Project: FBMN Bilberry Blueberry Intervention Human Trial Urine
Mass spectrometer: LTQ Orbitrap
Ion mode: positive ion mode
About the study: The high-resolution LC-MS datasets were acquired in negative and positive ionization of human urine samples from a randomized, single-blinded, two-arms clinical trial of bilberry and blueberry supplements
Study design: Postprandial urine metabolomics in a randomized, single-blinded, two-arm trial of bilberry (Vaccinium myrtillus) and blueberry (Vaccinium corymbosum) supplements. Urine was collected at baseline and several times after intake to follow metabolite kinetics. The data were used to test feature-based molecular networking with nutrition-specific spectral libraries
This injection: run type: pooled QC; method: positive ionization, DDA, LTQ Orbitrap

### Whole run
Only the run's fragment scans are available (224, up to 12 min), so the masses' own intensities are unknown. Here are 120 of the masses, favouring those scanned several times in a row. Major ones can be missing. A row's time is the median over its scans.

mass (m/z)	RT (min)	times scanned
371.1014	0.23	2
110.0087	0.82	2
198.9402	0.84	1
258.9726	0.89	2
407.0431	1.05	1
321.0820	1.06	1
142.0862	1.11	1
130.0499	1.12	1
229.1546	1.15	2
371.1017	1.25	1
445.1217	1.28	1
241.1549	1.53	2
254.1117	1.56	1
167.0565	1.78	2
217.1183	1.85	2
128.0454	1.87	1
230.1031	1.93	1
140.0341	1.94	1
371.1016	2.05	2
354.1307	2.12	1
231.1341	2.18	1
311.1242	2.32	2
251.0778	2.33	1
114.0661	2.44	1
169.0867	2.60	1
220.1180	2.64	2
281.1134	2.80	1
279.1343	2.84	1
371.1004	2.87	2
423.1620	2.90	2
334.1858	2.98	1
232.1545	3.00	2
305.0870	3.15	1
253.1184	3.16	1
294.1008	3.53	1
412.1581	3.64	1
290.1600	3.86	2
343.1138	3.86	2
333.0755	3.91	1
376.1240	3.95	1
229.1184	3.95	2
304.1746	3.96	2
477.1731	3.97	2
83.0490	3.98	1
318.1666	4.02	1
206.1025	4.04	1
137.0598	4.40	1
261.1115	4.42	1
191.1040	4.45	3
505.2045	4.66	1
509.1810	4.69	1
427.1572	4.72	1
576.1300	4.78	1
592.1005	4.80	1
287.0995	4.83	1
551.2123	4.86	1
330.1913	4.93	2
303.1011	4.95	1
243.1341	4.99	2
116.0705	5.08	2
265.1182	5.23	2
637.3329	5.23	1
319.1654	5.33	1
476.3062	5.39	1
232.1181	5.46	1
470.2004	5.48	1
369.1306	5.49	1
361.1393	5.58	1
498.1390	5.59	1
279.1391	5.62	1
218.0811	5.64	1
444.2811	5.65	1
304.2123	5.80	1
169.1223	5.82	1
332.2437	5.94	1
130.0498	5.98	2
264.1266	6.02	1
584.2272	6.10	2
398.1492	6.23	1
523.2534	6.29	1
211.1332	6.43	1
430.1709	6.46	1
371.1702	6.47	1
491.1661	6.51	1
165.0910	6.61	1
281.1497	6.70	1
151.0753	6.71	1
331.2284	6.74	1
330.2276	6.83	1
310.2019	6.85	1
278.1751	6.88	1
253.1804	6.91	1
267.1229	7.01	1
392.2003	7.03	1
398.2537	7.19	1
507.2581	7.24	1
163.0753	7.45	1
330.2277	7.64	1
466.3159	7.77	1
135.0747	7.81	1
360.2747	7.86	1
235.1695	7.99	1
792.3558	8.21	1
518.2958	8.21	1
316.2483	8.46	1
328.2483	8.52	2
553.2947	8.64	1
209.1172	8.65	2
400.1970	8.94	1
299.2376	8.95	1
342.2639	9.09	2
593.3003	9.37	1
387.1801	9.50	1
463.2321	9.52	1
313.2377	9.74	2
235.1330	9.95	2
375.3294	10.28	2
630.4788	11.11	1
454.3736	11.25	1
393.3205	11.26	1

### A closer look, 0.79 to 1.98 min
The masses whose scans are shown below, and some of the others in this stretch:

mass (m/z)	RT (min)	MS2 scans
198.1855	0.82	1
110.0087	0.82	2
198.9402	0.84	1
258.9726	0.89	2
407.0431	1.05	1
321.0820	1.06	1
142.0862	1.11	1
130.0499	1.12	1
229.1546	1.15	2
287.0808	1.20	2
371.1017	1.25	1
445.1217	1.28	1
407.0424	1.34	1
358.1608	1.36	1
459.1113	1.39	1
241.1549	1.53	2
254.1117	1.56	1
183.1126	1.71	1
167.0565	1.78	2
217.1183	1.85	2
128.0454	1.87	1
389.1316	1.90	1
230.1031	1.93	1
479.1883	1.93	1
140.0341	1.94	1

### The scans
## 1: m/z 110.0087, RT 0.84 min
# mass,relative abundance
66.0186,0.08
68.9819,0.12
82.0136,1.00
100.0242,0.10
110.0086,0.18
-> Likely magnesium adduct ion: MgC3H4NO2+.

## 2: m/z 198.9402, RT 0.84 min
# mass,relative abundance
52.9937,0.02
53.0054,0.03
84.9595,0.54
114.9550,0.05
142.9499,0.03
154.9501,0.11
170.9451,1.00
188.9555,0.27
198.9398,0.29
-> Reads as inorganic or metal-containing ion.

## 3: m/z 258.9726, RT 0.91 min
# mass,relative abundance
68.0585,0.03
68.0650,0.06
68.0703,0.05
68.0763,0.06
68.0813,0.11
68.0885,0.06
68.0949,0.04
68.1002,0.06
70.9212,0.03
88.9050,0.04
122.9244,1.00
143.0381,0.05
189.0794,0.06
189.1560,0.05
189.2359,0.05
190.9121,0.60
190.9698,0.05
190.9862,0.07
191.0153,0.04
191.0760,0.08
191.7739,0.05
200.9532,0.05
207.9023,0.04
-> Reads as inorganic or metal-containing ion.

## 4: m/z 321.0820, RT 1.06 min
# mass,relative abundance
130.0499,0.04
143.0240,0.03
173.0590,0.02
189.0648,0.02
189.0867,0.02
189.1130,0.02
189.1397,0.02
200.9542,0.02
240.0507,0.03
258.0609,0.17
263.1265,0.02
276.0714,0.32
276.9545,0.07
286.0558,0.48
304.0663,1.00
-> Best ion formula, uncertain: C12H17O10+. This scan alone may not settle the call. Some main peaks are unassigned, so the spectrum may be mixed.

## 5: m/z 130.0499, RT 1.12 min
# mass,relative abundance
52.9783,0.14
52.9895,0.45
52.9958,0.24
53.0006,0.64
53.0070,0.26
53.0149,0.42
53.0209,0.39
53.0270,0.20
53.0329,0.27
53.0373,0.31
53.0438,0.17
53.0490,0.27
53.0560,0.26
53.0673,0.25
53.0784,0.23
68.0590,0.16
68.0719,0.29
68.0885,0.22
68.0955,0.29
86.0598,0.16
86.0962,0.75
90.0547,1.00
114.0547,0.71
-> Composition C5H8NO3+; not identified further. Some main peaks are unassigned, so the spectrum may be mixed.

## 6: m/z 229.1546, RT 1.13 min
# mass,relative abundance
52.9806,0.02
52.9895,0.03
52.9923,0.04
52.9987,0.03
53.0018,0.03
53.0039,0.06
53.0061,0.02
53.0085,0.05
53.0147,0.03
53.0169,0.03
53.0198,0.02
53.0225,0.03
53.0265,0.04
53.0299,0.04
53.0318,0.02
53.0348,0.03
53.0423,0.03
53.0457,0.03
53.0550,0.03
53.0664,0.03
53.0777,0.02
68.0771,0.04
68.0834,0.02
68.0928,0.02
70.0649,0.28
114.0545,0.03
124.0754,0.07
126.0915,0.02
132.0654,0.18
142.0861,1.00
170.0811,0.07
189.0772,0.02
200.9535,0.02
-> C11H21N2O3+; most likely C11H21N2O3 as [M]+. No structure assigned.
Structure candidates, most likely first:
  C[N+](C)(C)CCC(=O)N1CCCC1C(=O)O as [M]+ (in silico) (0.19)
  Tmap, CC(C(=O)N1CCCC1C(=O)[O-])[N+](C)(C)C as [M]+ (0.03)
  none of these (0.78)
Peak assignments:
  70.0649 = C4H8N+ loss of C7H13NO3
  124.0754 = C7H10NO+ loss of C4H11NO2
  132.0654 = C5H10NO3+ loss of C6H11N
  142.0861 = C7H12NO2+ loss of C4H9NO
  170.0811 = C8H12NO3+ loss of C3H9N

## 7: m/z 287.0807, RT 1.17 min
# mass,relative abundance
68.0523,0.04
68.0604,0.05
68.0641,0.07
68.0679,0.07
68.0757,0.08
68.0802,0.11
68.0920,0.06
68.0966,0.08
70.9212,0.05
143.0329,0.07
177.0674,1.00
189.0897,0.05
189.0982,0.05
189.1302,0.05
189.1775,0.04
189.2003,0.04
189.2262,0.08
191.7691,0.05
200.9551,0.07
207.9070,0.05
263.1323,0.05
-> Best ion formula, uncertain: C9H21O6P2+. This scan alone may not settle the call.
Structure candidates for C9H20O6P2 [M+H]+, most likely first:
  CCC1(COP(C)(=O)OC)COP(C)(=O)OC1 (0.29)
  none of these (0.71)
Peak assignments:
  177.0674 = C7H14O3P+ loss of C2H7O3P

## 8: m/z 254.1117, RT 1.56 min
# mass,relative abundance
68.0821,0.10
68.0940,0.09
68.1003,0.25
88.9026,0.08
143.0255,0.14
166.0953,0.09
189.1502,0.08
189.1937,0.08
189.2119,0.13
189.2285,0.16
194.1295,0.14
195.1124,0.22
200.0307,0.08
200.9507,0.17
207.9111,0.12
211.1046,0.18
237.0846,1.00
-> Composition C9H17N3NaO4+; not identified further. This ion alone may not settle the call. Some main peaks are unassigned, so the spectrum may be mixed.

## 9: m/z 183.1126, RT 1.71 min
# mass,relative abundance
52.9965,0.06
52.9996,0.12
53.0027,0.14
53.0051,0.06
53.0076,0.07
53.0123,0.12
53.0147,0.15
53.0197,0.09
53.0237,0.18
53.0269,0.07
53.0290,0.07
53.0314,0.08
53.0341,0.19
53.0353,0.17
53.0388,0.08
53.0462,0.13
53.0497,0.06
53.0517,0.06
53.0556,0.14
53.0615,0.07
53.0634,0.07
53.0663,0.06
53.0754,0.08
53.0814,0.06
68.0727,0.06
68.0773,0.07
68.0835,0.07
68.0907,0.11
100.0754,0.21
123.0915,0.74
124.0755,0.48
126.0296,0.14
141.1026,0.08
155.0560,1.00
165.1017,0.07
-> C9H15N2O2+; most likely C9H14N2O2 as [M+H]+. No structure assigned. Some main peaks are unassigned, so the spectrum may be mixed.

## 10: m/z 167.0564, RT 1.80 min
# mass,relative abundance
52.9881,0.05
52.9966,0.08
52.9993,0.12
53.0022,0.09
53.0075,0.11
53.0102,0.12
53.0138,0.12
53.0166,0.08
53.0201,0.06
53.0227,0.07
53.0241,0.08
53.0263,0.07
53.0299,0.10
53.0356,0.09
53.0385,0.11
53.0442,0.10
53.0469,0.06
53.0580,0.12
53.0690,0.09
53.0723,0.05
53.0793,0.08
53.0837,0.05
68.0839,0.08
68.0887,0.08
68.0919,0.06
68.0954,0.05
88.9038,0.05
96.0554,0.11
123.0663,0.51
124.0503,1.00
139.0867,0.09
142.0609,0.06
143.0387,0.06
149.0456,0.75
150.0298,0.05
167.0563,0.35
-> Tentatively 3-Methylxanthine, Cn1c(=O)[nH]c(=O)c2[nH]cnc21 (C6H6N4O2, [M+H]+).
Structure candidates for C6H6N4O2 [M+H]+, most likely first:
  3-Methylxanthine, Cn1c(=O)[nH]c(=O)c2[nH]cnc21 (0.56)
  7-methylxanthine, Cn1cnc2nc(O)nc(O)c21 (0.09)
  7-Methyl-6,8-dioxypurin, Cn1c(=O)[nH]c2nc[nH]c(=O)c21 (0.05)
  none of these (0.30)
Peak assignments:
  53.0022 = C3HO+ loss of C3H6N4O
  53.0138 = C2HN2+ loss of C4H6N2O2
  53.0385 = C4H5+ loss of C2H2N4O2
  96.0554 = C4H6N3+ loss of C2HNO2
  123.0663 = C5H7N4+ loss of CO2
  124.0503 = C5H6N3O+ loss of HNCO
  149.0456 = C6H5N4O+ loss of H2O
  150.0298 = C6H4N3O2+ loss of NH3
  167.0563 = precursor

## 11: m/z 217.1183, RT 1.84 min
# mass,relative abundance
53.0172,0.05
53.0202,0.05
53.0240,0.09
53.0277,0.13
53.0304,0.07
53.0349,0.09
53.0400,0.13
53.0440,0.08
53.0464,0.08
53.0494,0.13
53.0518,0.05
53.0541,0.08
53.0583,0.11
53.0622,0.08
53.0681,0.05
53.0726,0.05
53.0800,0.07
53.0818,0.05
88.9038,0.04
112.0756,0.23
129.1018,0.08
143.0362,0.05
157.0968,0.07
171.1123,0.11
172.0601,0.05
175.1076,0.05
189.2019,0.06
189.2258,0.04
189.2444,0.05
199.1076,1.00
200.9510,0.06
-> Best ion formula, uncertain: C9H17N2O4+.
Peak assignments:
  112.0756 = C6H10NO+ loss of C3H7NO3
  129.1018 = C6H13N2O+ loss of C3H4O3
  157.0968 = C7H13N2O2+ loss of C2H4O2
  171.1123 = C8H15N2O2+ loss of CH2O2
  172.0601 = C7H10NO4+ loss of C2H7N
  175.1076 = C7H15N2O3+ loss of C2H2O
  199.1076 = C9H15N2O3+ loss of H2O

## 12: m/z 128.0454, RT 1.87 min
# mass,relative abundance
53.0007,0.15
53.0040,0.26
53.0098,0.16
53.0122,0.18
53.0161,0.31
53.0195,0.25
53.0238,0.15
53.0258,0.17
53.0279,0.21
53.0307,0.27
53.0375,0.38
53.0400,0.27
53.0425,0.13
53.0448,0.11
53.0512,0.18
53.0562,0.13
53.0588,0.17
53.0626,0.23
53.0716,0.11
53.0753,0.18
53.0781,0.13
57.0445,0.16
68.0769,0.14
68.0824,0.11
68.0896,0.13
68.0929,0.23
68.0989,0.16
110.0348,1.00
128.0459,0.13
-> C4H6N3O2+; most likely C4H5N3O2 as [M+H]+. No structure assigned. Some main peaks are unassigned, so the spectrum may be mixed.

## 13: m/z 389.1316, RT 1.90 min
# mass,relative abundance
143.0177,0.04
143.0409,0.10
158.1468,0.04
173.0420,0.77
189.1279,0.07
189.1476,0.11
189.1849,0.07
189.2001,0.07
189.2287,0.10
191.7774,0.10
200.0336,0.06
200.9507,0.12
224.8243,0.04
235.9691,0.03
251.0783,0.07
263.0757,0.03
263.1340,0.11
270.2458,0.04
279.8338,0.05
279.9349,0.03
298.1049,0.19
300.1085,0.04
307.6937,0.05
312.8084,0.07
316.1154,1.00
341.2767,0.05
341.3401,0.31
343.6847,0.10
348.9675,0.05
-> Tentatively Tryptophan 2-C-mannoside, NC(Cc1c(C2OC(CO)C(O)C(O)C2O)[nH]c2ccccc12)C(=O)O (C17H22N2O7, [M+Na]+). This ion alone may not settle the call.
Peak assignments:
  173.0420 = C5H10NaO5+
  189.1279 = C13H17O+
  200.0336 = C11H6NO3+
  251.0783 = C13H12N2NaO2+ loss of C4H10O5
  298.1049 = C15H17NNaO4+ loss of C2H5NO3
  316.1154 = C15H19NNaO5+ loss of C2H3NO2

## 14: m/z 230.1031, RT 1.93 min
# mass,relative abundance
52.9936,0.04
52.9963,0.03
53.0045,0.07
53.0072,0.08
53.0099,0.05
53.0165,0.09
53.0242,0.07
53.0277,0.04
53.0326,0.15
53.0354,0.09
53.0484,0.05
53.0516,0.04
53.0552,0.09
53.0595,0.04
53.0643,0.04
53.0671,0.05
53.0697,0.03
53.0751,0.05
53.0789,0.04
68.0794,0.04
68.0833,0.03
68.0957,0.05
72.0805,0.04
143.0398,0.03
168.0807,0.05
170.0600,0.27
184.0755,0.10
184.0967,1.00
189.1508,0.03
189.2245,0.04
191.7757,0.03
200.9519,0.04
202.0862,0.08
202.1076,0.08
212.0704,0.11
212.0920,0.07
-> Best ion formula, uncertain: C10H16NO5+. This scan alone may not settle the call.
Peak assignments:
  184.0967 = C9H14NO3+ loss of CH2O2
  202.1076 = C9H16NO4+ loss of CO
  212.0920 = C10H14NO4+ loss of H2O

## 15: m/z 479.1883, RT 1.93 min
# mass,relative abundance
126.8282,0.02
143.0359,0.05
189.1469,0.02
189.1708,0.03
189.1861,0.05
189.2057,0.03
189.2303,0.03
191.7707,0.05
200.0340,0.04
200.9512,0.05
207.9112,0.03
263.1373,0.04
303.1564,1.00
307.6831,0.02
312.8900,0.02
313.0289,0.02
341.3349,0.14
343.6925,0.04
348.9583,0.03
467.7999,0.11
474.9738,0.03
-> Best ion formula, uncertain: C22H32NaO10+.
Peak assignments:
  303.1564 = C16H24NaO4+ loss of C6H8O6

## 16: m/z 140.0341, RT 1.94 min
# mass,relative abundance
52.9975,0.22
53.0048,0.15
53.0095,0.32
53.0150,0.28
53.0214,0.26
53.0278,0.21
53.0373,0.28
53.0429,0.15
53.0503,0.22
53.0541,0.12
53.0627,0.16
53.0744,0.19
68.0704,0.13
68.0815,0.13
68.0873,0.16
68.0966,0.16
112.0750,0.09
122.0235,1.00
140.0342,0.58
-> Composition C6H6NO3+; not identified further. Some main peaks are unassigned, so the spectrum may be mixed.

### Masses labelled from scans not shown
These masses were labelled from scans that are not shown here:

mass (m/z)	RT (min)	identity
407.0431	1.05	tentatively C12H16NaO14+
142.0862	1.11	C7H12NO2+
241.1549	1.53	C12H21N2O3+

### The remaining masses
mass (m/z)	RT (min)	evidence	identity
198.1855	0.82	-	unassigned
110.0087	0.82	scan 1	probably a magnesium adduct ion
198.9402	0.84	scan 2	probably an inorganic or metal-containing ion
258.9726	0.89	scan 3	probably an inorganic or metal-containing ion
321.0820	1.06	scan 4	tentatively C12H17O10+ (the spectrum may be mixed)
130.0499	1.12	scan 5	probably C5H8NO3+ (the spectrum may be mixed)
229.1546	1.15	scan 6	probably C11H21N2O3 [M]+
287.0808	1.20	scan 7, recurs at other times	tentatively C9H21O6P2+ (perhaps background, or a peak's tail)
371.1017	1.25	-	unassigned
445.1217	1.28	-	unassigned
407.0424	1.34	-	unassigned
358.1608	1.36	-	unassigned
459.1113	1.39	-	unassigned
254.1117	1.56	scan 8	probably C9H17N3NaO4+ (the spectrum may be mixed)
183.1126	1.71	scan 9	probably C9H14N2O2 [M+H]+ (the spectrum may be mixed)
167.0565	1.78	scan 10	tentatively 3-Methylxanthine, C6H6N4O2 [M+H]+
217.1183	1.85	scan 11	tentatively C9H17N2O4+
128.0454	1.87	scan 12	probably C4H5N3O2 [M+H]+ (the spectrum may be mixed)
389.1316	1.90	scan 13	tentatively Tryptophan 2-C-mannoside, C17H22N2O7 [M+Na]+
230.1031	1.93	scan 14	tentatively C10H16NO5+
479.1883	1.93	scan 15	tentatively C22H32NaO10+
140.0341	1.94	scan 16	probably C6H6NO3+ (the spectrum may be mixed)